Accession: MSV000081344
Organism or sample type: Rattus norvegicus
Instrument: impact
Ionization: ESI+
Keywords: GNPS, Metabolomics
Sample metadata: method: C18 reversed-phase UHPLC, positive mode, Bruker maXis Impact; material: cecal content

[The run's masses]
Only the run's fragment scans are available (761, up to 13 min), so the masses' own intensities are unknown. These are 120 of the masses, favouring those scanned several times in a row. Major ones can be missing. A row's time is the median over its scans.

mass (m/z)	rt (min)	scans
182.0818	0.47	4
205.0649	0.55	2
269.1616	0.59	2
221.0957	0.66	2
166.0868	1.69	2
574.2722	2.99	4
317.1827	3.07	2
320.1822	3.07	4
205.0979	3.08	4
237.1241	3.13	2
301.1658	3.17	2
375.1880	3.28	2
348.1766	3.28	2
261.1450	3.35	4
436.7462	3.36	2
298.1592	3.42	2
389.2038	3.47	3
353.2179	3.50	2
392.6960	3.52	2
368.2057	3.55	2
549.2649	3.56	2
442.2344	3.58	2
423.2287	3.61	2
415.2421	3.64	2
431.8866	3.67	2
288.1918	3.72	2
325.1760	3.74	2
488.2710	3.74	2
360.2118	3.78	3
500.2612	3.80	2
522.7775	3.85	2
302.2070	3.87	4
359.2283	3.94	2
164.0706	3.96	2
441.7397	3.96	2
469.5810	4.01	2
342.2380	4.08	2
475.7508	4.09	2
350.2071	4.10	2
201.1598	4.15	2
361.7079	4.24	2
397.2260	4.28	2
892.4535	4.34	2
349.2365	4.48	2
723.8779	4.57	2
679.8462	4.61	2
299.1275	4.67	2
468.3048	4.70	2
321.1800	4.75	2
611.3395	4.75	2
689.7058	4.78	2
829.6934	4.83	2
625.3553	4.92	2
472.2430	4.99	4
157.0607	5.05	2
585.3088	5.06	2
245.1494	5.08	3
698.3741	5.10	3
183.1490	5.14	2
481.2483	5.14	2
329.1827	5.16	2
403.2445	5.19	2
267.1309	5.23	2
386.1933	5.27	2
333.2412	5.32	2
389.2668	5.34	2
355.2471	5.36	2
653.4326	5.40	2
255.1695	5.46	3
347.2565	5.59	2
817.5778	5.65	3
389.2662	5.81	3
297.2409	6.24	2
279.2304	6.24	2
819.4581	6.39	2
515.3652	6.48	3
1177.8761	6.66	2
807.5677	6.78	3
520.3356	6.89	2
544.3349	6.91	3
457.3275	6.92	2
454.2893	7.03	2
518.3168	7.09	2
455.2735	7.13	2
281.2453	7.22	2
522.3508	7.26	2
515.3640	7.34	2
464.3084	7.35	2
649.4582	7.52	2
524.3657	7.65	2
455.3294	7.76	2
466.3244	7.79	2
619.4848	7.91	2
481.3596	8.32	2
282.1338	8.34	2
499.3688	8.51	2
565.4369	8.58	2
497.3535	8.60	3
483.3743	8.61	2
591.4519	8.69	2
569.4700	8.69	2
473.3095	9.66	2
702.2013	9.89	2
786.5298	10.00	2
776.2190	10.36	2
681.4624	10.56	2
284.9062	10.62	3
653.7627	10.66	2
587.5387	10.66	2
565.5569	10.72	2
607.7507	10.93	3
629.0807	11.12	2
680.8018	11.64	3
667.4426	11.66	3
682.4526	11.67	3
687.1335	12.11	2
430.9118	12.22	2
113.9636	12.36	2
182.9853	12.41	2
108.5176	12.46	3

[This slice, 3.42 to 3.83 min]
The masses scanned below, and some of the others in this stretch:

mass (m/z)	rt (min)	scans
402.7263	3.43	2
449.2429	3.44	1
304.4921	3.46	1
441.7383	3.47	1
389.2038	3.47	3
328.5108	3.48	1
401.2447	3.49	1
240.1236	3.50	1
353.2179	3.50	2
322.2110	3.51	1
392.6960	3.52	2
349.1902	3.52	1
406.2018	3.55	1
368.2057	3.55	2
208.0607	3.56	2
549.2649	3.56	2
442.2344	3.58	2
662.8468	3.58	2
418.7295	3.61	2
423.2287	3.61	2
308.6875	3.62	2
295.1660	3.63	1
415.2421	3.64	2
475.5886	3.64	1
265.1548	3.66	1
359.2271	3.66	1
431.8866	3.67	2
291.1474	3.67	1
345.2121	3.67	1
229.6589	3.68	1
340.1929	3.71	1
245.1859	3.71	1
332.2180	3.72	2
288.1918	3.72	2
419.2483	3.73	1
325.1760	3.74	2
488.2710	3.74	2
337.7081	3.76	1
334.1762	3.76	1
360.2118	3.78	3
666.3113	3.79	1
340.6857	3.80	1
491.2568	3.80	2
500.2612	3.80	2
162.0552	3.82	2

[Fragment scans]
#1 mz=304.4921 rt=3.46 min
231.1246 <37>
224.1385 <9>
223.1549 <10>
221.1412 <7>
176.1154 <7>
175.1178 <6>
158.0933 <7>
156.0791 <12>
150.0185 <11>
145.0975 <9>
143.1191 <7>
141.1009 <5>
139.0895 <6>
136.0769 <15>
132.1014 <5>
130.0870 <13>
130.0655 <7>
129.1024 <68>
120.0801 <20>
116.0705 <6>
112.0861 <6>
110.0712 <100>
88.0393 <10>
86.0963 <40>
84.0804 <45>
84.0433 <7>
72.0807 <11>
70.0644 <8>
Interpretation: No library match. No formula scored well. Small ions: 88.0393 C3H6NO2+, 86.0963 C5H12N+, 84.0804 C5H10N+, 72.0807 C4H10N+, 70.0644 C4H8N+. Often a marker: 86.0963 (leucine or isoleucine immonium), 84.0804 (lysine or pipecolate immonium); isomers are possible.

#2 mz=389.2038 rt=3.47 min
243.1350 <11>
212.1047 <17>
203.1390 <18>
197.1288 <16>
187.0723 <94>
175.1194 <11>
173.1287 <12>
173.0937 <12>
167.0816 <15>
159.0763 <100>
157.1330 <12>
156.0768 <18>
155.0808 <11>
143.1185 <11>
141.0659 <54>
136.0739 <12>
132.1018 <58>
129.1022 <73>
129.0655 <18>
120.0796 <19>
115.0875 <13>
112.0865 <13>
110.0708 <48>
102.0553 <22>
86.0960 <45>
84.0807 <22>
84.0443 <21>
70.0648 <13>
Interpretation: C16H29N4O7+; most likely C16H28N4O7 as [M+H]+. No structure assigned. (p = 0.97).
Peak assignments:
70.0648: C4H8N+
84.0443: C4H6NO+
84.0807: C5H10N+
86.0960: C5H12N+
102.0553: C4H8NO2+
110.0708: C5H8N3+
112.0865: C5H10N3+
115.0875: C5H11N2O+
120.0796: C8H10N+
129.0655: C5H9N2O2+
129.1022: C6H13N2O+
132.1018: C6H14NO2+
141.0659: C6H9N2O2+
143.1185: C7H15N2O+
155.0808: C7H11N2O2+
156.0768: C6H10N3O2+
157.1330: C8H17N2O+
159.0763: C6H11N2O3+
167.0816: C8H11N2O2+
173.1287: C8H17N2O2+
197.1288: C10H17N2O2+
203.1390: C9H19N2O3+

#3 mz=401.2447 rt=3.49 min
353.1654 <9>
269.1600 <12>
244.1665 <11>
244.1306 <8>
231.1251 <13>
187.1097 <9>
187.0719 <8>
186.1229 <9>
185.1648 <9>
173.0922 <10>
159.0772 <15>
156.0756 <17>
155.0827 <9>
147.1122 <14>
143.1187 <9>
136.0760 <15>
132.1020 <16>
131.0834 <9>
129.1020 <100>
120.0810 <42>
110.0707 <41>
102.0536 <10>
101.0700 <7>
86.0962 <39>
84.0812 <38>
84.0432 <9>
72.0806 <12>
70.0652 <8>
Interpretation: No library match. Ranked ion formulas (unconfirmed): C20H37N2O4S+, score 0.11. Small ions: 102.0536 C4H8NO2+, 101.0700 C4H9N2O+, 86.0962 C5H12N+, 84.0812 C5H10N+, 72.0806 C4H10N+, 70.0652 C4H8N+. Often a marker: 86.0962 (leucine or isoleucine immonium), 84.0812 (lysine or pipecolate immonium); isomers are possible.

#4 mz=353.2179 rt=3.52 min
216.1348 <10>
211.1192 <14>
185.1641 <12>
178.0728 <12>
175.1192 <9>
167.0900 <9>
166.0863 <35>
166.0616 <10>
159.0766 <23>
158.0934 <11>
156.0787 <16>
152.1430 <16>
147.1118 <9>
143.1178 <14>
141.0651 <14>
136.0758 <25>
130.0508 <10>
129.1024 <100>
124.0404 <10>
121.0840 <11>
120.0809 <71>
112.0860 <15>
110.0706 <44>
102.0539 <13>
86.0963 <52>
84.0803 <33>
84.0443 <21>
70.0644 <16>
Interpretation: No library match. No formula scored well. Small ions: 102.0539 C4H8NO2+, 86.0963 C5H12N+, 84.0803 C5H10N+, 70.0644 C4H8N+. Often a marker: 86.0963 (leucine or isoleucine immonium), 84.0803 (lysine or pipecolate immonium), 70.0644 (proline immonium); isomers are possible.

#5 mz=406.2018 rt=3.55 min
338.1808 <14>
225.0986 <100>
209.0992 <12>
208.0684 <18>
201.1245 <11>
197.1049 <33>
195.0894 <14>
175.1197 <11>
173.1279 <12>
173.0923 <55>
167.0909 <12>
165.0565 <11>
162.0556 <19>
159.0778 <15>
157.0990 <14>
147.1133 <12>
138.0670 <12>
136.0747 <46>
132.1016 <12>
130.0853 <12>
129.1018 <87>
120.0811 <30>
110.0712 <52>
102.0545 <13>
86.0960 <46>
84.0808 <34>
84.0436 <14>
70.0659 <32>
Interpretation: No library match. No formula scored well. Small ions: 102.0545 C4H8NO2+, 86.0960 C5H12N+, 84.0808 C5H10N+, 70.0659 C4H8N+. Often a marker: 86.0960 (leucine or isoleucine immonium), 84.0808 (lysine or pipecolate immonium), 70.0659 (proline immonium); isomers are possible.

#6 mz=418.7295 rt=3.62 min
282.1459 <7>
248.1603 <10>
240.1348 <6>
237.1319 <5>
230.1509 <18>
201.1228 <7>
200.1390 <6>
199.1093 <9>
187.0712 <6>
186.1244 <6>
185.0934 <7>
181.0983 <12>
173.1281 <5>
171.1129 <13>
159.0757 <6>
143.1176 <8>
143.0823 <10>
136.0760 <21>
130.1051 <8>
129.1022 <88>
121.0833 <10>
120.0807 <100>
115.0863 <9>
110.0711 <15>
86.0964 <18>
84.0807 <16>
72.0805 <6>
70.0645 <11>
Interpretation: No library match. No formula scored well. Small ions: 115.0863 C5H11N2O+, 86.0964 C5H12N+, 84.0807 C5H10N+, 72.0805 C4H10N+, 70.0645 C4H8N+. Often a marker: 86.0964 (leucine or isoleucine immonium), 84.0807 (lysine or pipecolate immonium); isomers are possible.

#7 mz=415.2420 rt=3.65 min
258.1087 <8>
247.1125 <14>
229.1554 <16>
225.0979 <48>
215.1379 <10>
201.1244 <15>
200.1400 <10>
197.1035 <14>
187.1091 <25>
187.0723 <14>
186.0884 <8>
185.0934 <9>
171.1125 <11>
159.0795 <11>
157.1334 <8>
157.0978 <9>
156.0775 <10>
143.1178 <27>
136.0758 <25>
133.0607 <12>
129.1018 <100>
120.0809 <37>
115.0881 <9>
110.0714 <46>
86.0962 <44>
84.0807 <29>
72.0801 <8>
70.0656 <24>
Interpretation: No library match. Ranked ion formulas (unconfirmed): C20H35N2O7+, score 0.13. Small ions: 86.0962 C5H12N+, 84.0807 C5H10N+, 72.0801 C4H10N+, 70.0656 C4H8N+. Often a marker: 86.0962 (leucine or isoleucine immonium), 84.0807 (lysine or pipecolate immonium), 70.0656 (proline immonium); isomers are possible.

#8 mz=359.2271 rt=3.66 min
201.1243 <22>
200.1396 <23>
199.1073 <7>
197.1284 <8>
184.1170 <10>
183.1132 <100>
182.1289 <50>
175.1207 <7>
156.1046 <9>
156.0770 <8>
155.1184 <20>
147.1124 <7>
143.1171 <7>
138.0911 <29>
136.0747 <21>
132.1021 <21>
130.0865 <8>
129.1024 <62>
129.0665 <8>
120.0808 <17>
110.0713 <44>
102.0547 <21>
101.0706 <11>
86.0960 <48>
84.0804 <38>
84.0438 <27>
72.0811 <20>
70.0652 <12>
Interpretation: [M+H]+ of C16H30N4O5; a weak lead is Gln-Val-Leu, CC(C)CC(NC(=O)C(NC(=O)C(N)CCC(N)=O)C(C)C)C(=O)O or something close to it. (p = 0.51).
Candidates for C16H30N4O5 [M+H]+, with the chance of each:
0.28 Gln-Val-Leu, CC(C)CC(NC(=O)C(NC(=O)C(N)CCC(N)=O)C(C)C)C(=O)O
0.08 Gln-Val-Ile, CCC(C)C(NC(=O)C(NC(=O)C(N)CCC(N)=O)C(C)C)C(=O)O
0.64 something else
Peak assignments:
70.0652: C4H8N+
72.0811: C4H10N+
84.0438: C4H6NO+
84.0804: C5H10N+
86.0960: C5H12N+
101.0706: C4H9N2O+
102.0547: C4H8NO2+
110.0713: C5H8N3+
120.0808: C8H10N+
129.0665: C5H9N2O2+
129.1024: C6H13N2O+
130.0865: C6H12NO2+
132.1021: C6H14NO2+
136.0747: C8H10NO+
138.0911: C8H12NO+
143.1171: C7H15N2O+
147.1124: C6H15N2O2+
155.1184: C8H15N2O+
156.0770: C6H10N3O2+
175.1207: C11H15N2+
182.1289: C9H16N3O+
183.1132: C9H15N2O2+
197.1284: C10H17N2O2+
199.1073: C9H15N2O3+
200.1396: C9H18N3O2+

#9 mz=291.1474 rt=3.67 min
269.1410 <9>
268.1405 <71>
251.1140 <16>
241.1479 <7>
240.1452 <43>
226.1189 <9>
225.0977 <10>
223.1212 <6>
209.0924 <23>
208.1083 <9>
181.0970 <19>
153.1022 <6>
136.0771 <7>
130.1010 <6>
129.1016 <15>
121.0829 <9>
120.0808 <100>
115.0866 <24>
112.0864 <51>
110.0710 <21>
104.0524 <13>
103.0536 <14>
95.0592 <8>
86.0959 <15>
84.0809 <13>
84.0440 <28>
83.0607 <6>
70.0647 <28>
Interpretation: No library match. No formula scored well. Small ions: 115.0866 C5H11N2O+, 86.0959 C5H12N+, 84.0809 C5H10N+, 83.0607 C4H7N2+, 70.0647 C4H8N+. Often a marker: 86.0959 (leucine or isoleucine immonium), 70.0647 (proline immonium); isomers are possible.

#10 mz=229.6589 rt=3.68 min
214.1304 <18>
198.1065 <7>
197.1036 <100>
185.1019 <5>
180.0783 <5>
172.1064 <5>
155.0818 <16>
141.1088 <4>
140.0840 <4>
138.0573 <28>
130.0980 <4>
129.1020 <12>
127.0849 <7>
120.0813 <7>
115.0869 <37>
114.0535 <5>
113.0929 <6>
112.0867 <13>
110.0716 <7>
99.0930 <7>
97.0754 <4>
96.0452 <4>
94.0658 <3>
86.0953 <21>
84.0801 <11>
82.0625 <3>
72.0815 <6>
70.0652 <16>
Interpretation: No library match. No formula scored well.

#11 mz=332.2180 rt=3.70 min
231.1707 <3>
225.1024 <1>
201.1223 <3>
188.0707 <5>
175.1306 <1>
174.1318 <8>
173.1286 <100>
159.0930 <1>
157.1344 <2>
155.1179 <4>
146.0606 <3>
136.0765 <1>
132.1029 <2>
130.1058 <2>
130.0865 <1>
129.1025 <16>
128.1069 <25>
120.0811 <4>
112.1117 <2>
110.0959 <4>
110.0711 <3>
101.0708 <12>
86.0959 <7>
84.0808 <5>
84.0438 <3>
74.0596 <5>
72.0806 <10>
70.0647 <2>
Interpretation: C15H30N3O5+; most likely C15H29N3O5 as [M+H]+. No structure assigned. (p = 0.99). Likely class: Carboxylic acids and derivatives.
Candidates for C15H29N3O5 [M+H]+, with the chance of each:
0.19 Thr-Val-Ile, CCC(C)C(NC(=O)C(NC(=O)C(N)C(C)O)C(C)C)C(=O)O
0.17 Thr-Val-Leu, CC(C)CC(NC(=O)C(NC(=O)C(N)C(C)O)C(C)C)C(=O)O
0.64 something else
Peak assignments:
72.0806: C4H10N+
74.0596: C3H8NO+
84.0808: C5H10N+
86.0959: C5H12N+
101.0708: C4H9N2O+
120.0811: C8H10N+
128.1069: C7H14NO+
129.1025: C6H13N2O+
155.1179: C8H15N2O+
173.1286: C8H17N2O2+

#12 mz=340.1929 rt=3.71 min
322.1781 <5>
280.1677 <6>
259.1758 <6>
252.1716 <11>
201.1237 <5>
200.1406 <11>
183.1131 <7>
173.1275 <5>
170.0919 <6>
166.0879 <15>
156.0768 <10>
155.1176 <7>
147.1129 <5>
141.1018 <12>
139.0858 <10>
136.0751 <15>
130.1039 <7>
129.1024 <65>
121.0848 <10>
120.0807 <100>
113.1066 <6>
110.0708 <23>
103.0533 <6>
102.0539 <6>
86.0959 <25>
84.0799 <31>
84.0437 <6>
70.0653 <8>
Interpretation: Tentative composition C15H26N5O4+. This spectrum alone may not be enough to confirm it. (p = 0.54).
Candidates for C15H25N5O4 [M+H]+, with the chance of each:
0.21 CCC(C)C(N)C(=O)NC(Cc1cnc[nH]1)C(=O)NC(C)C(=O)O
0.79 something else
Peak assignments:
70.0653: C4H8N+
84.0437: C4H6NO+
84.0799: C5H10N+
86.0959: C5H12N+
102.0539: C4H8NO2+
103.0533: C8H7+
110.0708: C5H8N3+
113.1066: C6H13N2+
120.0807: C8H10N+
129.1024: C6H13N2O+
136.0751: C8H10NO+
139.0858: C7H11N2O+
141.1018: C7H13N2O+
147.1129: C6H15N2O2+
155.1176: C8H15N2O+
156.0768: C6H10N3O2+
170.0919: C7H12N3O2+
173.1275: C8H17N2O2+
183.1131: C9H15N2O2+
201.1237: C9H17N2O3+
252.1716: C13H22N3O2+
259.1758: C11H23N4O3+

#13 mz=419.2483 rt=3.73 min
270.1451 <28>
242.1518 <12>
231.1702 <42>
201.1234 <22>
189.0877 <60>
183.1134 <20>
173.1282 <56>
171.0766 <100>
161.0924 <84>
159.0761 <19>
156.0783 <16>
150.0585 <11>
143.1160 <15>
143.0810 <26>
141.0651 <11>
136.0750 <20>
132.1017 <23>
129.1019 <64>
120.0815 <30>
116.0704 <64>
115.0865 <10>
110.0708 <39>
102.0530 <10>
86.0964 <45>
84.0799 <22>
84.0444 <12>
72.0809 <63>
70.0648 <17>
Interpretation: [M+H]+ of C18H34N4O7; a weak lead is CC(C)CC(NC(=O)C(NC(=O)C(NC(=O)C(N)CO)C(C)O)C(C)C)C(=O)O or something close to it. (p = 0.51).
Candidates for C18H34N4O7 [M+H]+, with the chance of each:
0.22 CC(C)CC(NC(=O)C(NC(=O)C(NC(=O)C(N)CO)C(C)O)C(C)C)C(=O)O
0.04 CCC(C)C(NC(=O)C(NC(=O)C(NC(=O)C(N)CO)C(C)O)C(C)C)C(=O)O (in silico)
0.74 something else
Peak assignments:
70.0648: C4H8N+
72.0809: C4H10N+
84.0444: C4H6NO+
84.0799: C5H10N+
86.0964: C5H12N+
110.0708: C5H8N3+
115.0865: C5H11N2O+
116.0704: C5H10NO2+
120.0815: C8H10N+
129.1019: C6H13N2O+
132.1017: C6H14NO2+
136.0750: C8H10NO+
141.0651: C6H9N2O2+
143.0810: C6H11N2O2+
143.1160: C7H15N2O+
156.0783: C11H10N+
159.0761: C6H11N2O3+
161.0924: C6H13N2O3+
171.0766: C7H11N2O3+
173.1282: C8H17N2O2+
183.1134: C9H15N2O2+
189.0877: C7H13N2O4+
201.1234: C9H17N2O3+
231.1702: C11H23N2O3+
242.1518: C16H20NO+

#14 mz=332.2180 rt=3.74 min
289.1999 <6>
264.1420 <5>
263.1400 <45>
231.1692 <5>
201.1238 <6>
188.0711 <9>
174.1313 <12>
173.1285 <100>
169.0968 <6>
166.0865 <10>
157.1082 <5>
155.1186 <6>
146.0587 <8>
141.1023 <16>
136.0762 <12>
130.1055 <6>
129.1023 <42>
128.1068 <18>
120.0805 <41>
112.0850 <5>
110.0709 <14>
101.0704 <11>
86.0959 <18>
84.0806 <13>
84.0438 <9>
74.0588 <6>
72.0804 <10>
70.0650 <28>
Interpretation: C15H30N3O5+; most likely C15H29N3O5 as [M+H]+. No structure assigned. (p = 0.91).
Candidates for C15H29N3O5 [M+H]+, with the chance of each:
0.22 Thr-Val-Ile, CCC(C)C(NC(=O)C(NC(=O)C(N)C(C)O)C(C)C)C(=O)O
0.12 Thr-Val-Leu, CC(C)CC(NC(=O)C(NC(=O)C(N)C(C)O)C(C)C)C(=O)O
0.66 something else
Peak assignments:
70.0650: C4H8N+
72.0804: C4H10N+
74.0588: C3H8NO+
84.0438: C4H6NO+
84.0806: C5H10N+
86.0959: C5H12N+
101.0704: C4H9N2O+
110.0709: C5H8N3+
112.0850: C5H10N3+
120.0805: C8H10N+
128.1068: C7H14NO+
129.1023: C6H13N2O+
136.0762: C8H10NO+
141.1023: C7H13N2O+
146.0587: C9H8NO+
155.1186: C8H15N2O+
166.0865: C9H12NO2+
169.0968: C8H13N2O2+
173.1285: C8H17N2O2+
201.1238: C9H17N2O3+
231.1692: C11H23N2O3+

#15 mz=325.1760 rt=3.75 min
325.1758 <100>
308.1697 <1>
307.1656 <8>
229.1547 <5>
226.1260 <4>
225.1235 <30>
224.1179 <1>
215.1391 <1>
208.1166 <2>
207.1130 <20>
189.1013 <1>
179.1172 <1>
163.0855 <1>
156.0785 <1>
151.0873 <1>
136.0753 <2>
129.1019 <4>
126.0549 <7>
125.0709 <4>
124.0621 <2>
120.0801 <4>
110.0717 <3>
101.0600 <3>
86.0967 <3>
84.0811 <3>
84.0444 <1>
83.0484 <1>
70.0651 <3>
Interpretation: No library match. Ranked ion formulas (unconfirmed): C16H25N2O5+, score 0.53. Top candidate: [M+H]+ of C16H24N2O5. If C16H25N2O5+: assigned ions: 307.1656 C16H23N2O4+, 229.1547 C11H21N2O3+, 225.1235 C11H17N2O3+, 207.1130 C11H15N2O2+, 189.1013 C11H13N2O+, 163.0855 C9H11N2O+, 151.0873 C8H11N2O+, 136.0753 C8H10NO+, 129.1019 C6H13N2O+, 126.0549 C6H8NO2+, 125.0709 C6H9N2O+, 120.0801 C8H10N+, 101.0600 C5H9O2+, 86.0967 C5H12N+, 84.0811 C5H10N+, 70.0651 C4H8N+. Losses from the precursor: H2O to 307.1656.

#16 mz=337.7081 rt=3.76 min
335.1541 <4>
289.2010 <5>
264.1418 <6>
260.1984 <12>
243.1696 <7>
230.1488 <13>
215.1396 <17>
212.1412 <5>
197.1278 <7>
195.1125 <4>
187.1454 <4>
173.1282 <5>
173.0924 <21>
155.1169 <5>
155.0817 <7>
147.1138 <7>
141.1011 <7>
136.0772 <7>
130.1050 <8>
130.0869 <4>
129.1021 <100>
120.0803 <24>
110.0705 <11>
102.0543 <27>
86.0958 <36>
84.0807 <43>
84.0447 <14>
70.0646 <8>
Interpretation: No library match. No formula scored well. Small ions: 102.0543 C4H8NO2+, 86.0958 C5H12N+, 84.0807 C5H10N+, 84.0447 C4H6NO+, 70.0646 C4H8N+. Often a marker: 86.0958 (leucine or isoleucine immonium), 84.0807 (lysine or pipecolate immonium); isomers are possible.

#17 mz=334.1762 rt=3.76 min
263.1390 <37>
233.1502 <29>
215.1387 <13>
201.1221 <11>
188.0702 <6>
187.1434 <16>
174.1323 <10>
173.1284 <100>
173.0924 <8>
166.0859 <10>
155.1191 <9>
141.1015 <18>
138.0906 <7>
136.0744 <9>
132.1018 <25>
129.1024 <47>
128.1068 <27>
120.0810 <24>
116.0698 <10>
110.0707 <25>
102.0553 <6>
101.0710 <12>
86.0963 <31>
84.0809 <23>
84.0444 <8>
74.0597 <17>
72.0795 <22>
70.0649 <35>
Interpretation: [M+H]+ of C17H23N3O4; a weak lead is Ala-Pro-Phe, CC(N)C(=O)N1CCCC1C(=O)NC(Cc1ccccc1)C(=O)O or something close to it. (p = 0.51).
Candidates for C17H23N3O4 [M+H]+, with the chance of each:
0.35 Ala-Pro-Phe, CC(N)C(=O)N1CCCC1C(=O)NC(Cc1ccccc1)C(=O)O
0.04 Ala-Phe-Pro, CC(N)C(=O)NC(Cc1ccccc1)C(=O)N1CCCC1C(=O)O
0.61 something else
Peak assignments:
70.0649: C4H8N+
72.0795: C4H10N+
74.0597: C3H8NO+
84.0444: C4H6NO+
84.0809: C5H10N+
86.0963: C5H12N+
101.0710: C4H9N2O+
102.0553: C4H8NO2+
110.0707: C5H8N3+
116.0698: C5H10NO2+
120.0810: C8H10N+
128.1068: C7H14NO+
129.1024: C6H13N2O+
132.1018: C6H14NO2+
136.0744: C8H10NO+
138.0906: C8H12NO+
141.1015: C7H13N2O+
166.0859: C9H12NO2+
173.0924: C7H13N2O3+
173.1284: C8H17N2O2+
187.1434: C9H19N2O2+
188.0702: C11H10NO2+
201.1221: C9H17N2O3+
215.1387: C10H19N2O3+
263.1390: C14H19N2O3+

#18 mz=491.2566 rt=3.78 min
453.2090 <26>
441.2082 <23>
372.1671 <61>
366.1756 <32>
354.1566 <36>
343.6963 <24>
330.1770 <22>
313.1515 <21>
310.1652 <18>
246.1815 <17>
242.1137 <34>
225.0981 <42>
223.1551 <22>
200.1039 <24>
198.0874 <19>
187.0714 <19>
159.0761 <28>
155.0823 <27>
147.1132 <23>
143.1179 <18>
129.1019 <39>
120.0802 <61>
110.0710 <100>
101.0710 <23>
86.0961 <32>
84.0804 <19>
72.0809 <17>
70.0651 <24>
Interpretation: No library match. No formula scored well. Small ions: 101.0710 C4H9N2O+, 86.0961 C5H12N+, 84.0804 C5H10N+, 72.0809 C4H10N+, 70.0651 C4H8N+. Often a marker: 86.0961 (leucine or isoleucine immonium), 84.0804 (lysine or pipecolate immonium), 70.0651 (proline immonium); isomers are possible.

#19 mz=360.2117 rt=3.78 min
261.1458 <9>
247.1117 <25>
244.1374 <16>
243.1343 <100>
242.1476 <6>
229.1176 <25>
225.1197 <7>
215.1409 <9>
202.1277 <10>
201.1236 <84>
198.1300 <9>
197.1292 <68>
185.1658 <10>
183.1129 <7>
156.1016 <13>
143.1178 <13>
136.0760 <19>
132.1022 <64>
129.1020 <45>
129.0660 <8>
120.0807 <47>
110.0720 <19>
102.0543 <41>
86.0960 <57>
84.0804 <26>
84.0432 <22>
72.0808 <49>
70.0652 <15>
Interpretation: C16H30N3O6+; most likely C16H29N3O6 as [M+H]+. No structure assigned. (p = 0.98).
Candidates for C16H29N3O6 [M+H]+, with the chance of each:
0.11 Val-Glu-Leu, CC(C)CC(NC(=O)C(CCC(=O)O)NC(=O)C(N)C(C)C)C(=O)O
0.06 Glu-Leu-Val, CC(C)CC(NC(=O)C(N)CCC(=O)O)C(=O)NC(C(=O)O)C(C)C
0.06 Val-Glu-Ile, CCC(C)C(NC(=O)C(CCC(=O)O)NC(=O)C(N)C(C)C)C(=O)O
0.04 Glu-Val-Leu, CC(C)CC(NC(=O)C(NC(=O)C(N)CCC(=O)O)C(C)C)C(=O)O
0.03 Glu-Ile-Val, CCC(C)C(NC(=O)C(N)CCC(=O)O)C(=O)NC(C(=O)O)C(C)C
0.70 something else
Peak assignments:
70.0652: C4H8N+
72.0808: C4H10N+
84.0432: C4H6NO+
84.0804: C5H10N+
86.0960: C5H12N+
102.0543: C4H8NO2+
120.0807: C8H10N+
129.0660: C5H9N2O2+
129.1020: C6H13N2O+
132.1022: C6H14NO2+
136.0760: C8H10NO+
143.1178: C7H15N2O+
156.1016: C8H14NO2+
183.1129: C9H15N2O2+
185.1658: C10H21N2O+
197.1292: C10H17N2O2+
201.1236: C9H17N2O3+
215.1409: C15H19O+
229.1176: C10H17N2O4+
242.1476: C11H20N3O3+
243.1343: C11H19N2O4+

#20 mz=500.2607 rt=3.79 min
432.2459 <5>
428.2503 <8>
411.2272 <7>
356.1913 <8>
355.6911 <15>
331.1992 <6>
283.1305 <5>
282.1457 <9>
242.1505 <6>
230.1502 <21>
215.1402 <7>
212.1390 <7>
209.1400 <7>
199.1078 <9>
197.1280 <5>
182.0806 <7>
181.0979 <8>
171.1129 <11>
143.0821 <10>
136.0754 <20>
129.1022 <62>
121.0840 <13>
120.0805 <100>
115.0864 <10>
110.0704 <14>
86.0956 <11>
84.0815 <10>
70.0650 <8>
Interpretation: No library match. No formula scored well. Small ions: 115.0864 C5H11N2O+, 86.0956 C5H12N+, 84.0815 C5H10N+, 70.0650 C4H8N+.

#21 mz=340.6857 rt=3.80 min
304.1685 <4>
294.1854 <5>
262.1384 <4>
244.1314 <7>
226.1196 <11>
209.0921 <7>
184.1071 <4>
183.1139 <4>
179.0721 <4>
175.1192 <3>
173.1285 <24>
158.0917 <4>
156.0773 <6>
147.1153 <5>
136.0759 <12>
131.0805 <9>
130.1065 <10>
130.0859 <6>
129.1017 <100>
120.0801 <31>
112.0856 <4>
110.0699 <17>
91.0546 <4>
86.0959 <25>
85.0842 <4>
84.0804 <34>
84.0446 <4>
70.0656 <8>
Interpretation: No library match. No formula scored well. Small ions: 86.0959 C5H12N+, 84.0804 C5H10N+, 70.0656 C4H8N+. Often a marker: 86.0959 (leucine or isoleucine immonium), 84.0804 (lysine or pipecolate immonium); isomers are possible.

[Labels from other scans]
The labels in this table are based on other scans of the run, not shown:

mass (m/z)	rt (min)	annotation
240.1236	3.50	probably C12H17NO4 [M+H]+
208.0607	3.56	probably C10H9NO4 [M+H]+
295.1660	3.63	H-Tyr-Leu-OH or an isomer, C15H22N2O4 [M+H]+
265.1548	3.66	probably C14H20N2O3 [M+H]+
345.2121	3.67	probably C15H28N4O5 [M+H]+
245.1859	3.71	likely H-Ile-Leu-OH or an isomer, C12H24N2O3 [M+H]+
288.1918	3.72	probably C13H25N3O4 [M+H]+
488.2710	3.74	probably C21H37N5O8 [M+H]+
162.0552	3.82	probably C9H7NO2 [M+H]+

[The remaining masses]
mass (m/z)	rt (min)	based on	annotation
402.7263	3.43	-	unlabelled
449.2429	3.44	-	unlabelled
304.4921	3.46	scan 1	unlabelled
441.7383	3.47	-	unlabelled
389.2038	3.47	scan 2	probably C16H28N4O7 [M+H]+
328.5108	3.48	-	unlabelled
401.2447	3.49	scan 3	unlabelled
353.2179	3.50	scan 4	unlabelled
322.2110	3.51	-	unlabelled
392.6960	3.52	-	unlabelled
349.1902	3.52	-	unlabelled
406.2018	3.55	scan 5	unlabelled
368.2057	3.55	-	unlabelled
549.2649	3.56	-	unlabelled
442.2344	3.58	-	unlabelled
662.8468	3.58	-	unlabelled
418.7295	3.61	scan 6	unlabelled
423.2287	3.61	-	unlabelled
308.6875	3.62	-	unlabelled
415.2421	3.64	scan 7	unlabelled
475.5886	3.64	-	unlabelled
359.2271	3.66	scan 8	tentatively Gln-Val-Leu or an isomer, C16H30N4O5 [M+H]+
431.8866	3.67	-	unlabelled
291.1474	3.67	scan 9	unlabelled
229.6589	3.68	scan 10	unlabelled
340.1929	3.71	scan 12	tentatively C15H26N5O4+
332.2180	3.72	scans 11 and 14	probably C15H29N3O5 [M+H]+
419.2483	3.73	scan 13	tentatively CC(C)CC(NC(=O)C(NC(=O)C(NC(=O)C(N)CO)C(C)O)C(C)C)C(=O)O or an isomer, C18H34N4O7 [M+H]+
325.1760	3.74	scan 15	unlabelled
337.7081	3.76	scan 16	unlabelled
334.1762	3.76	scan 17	tentatively Ala-Pro-Phe or an isomer, C17H23N3O4 [M+H]+
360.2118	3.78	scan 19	probably C16H29N3O6 [M+H]+
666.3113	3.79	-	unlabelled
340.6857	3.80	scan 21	unlabelled
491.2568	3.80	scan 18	unlabelled
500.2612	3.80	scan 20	unlabelled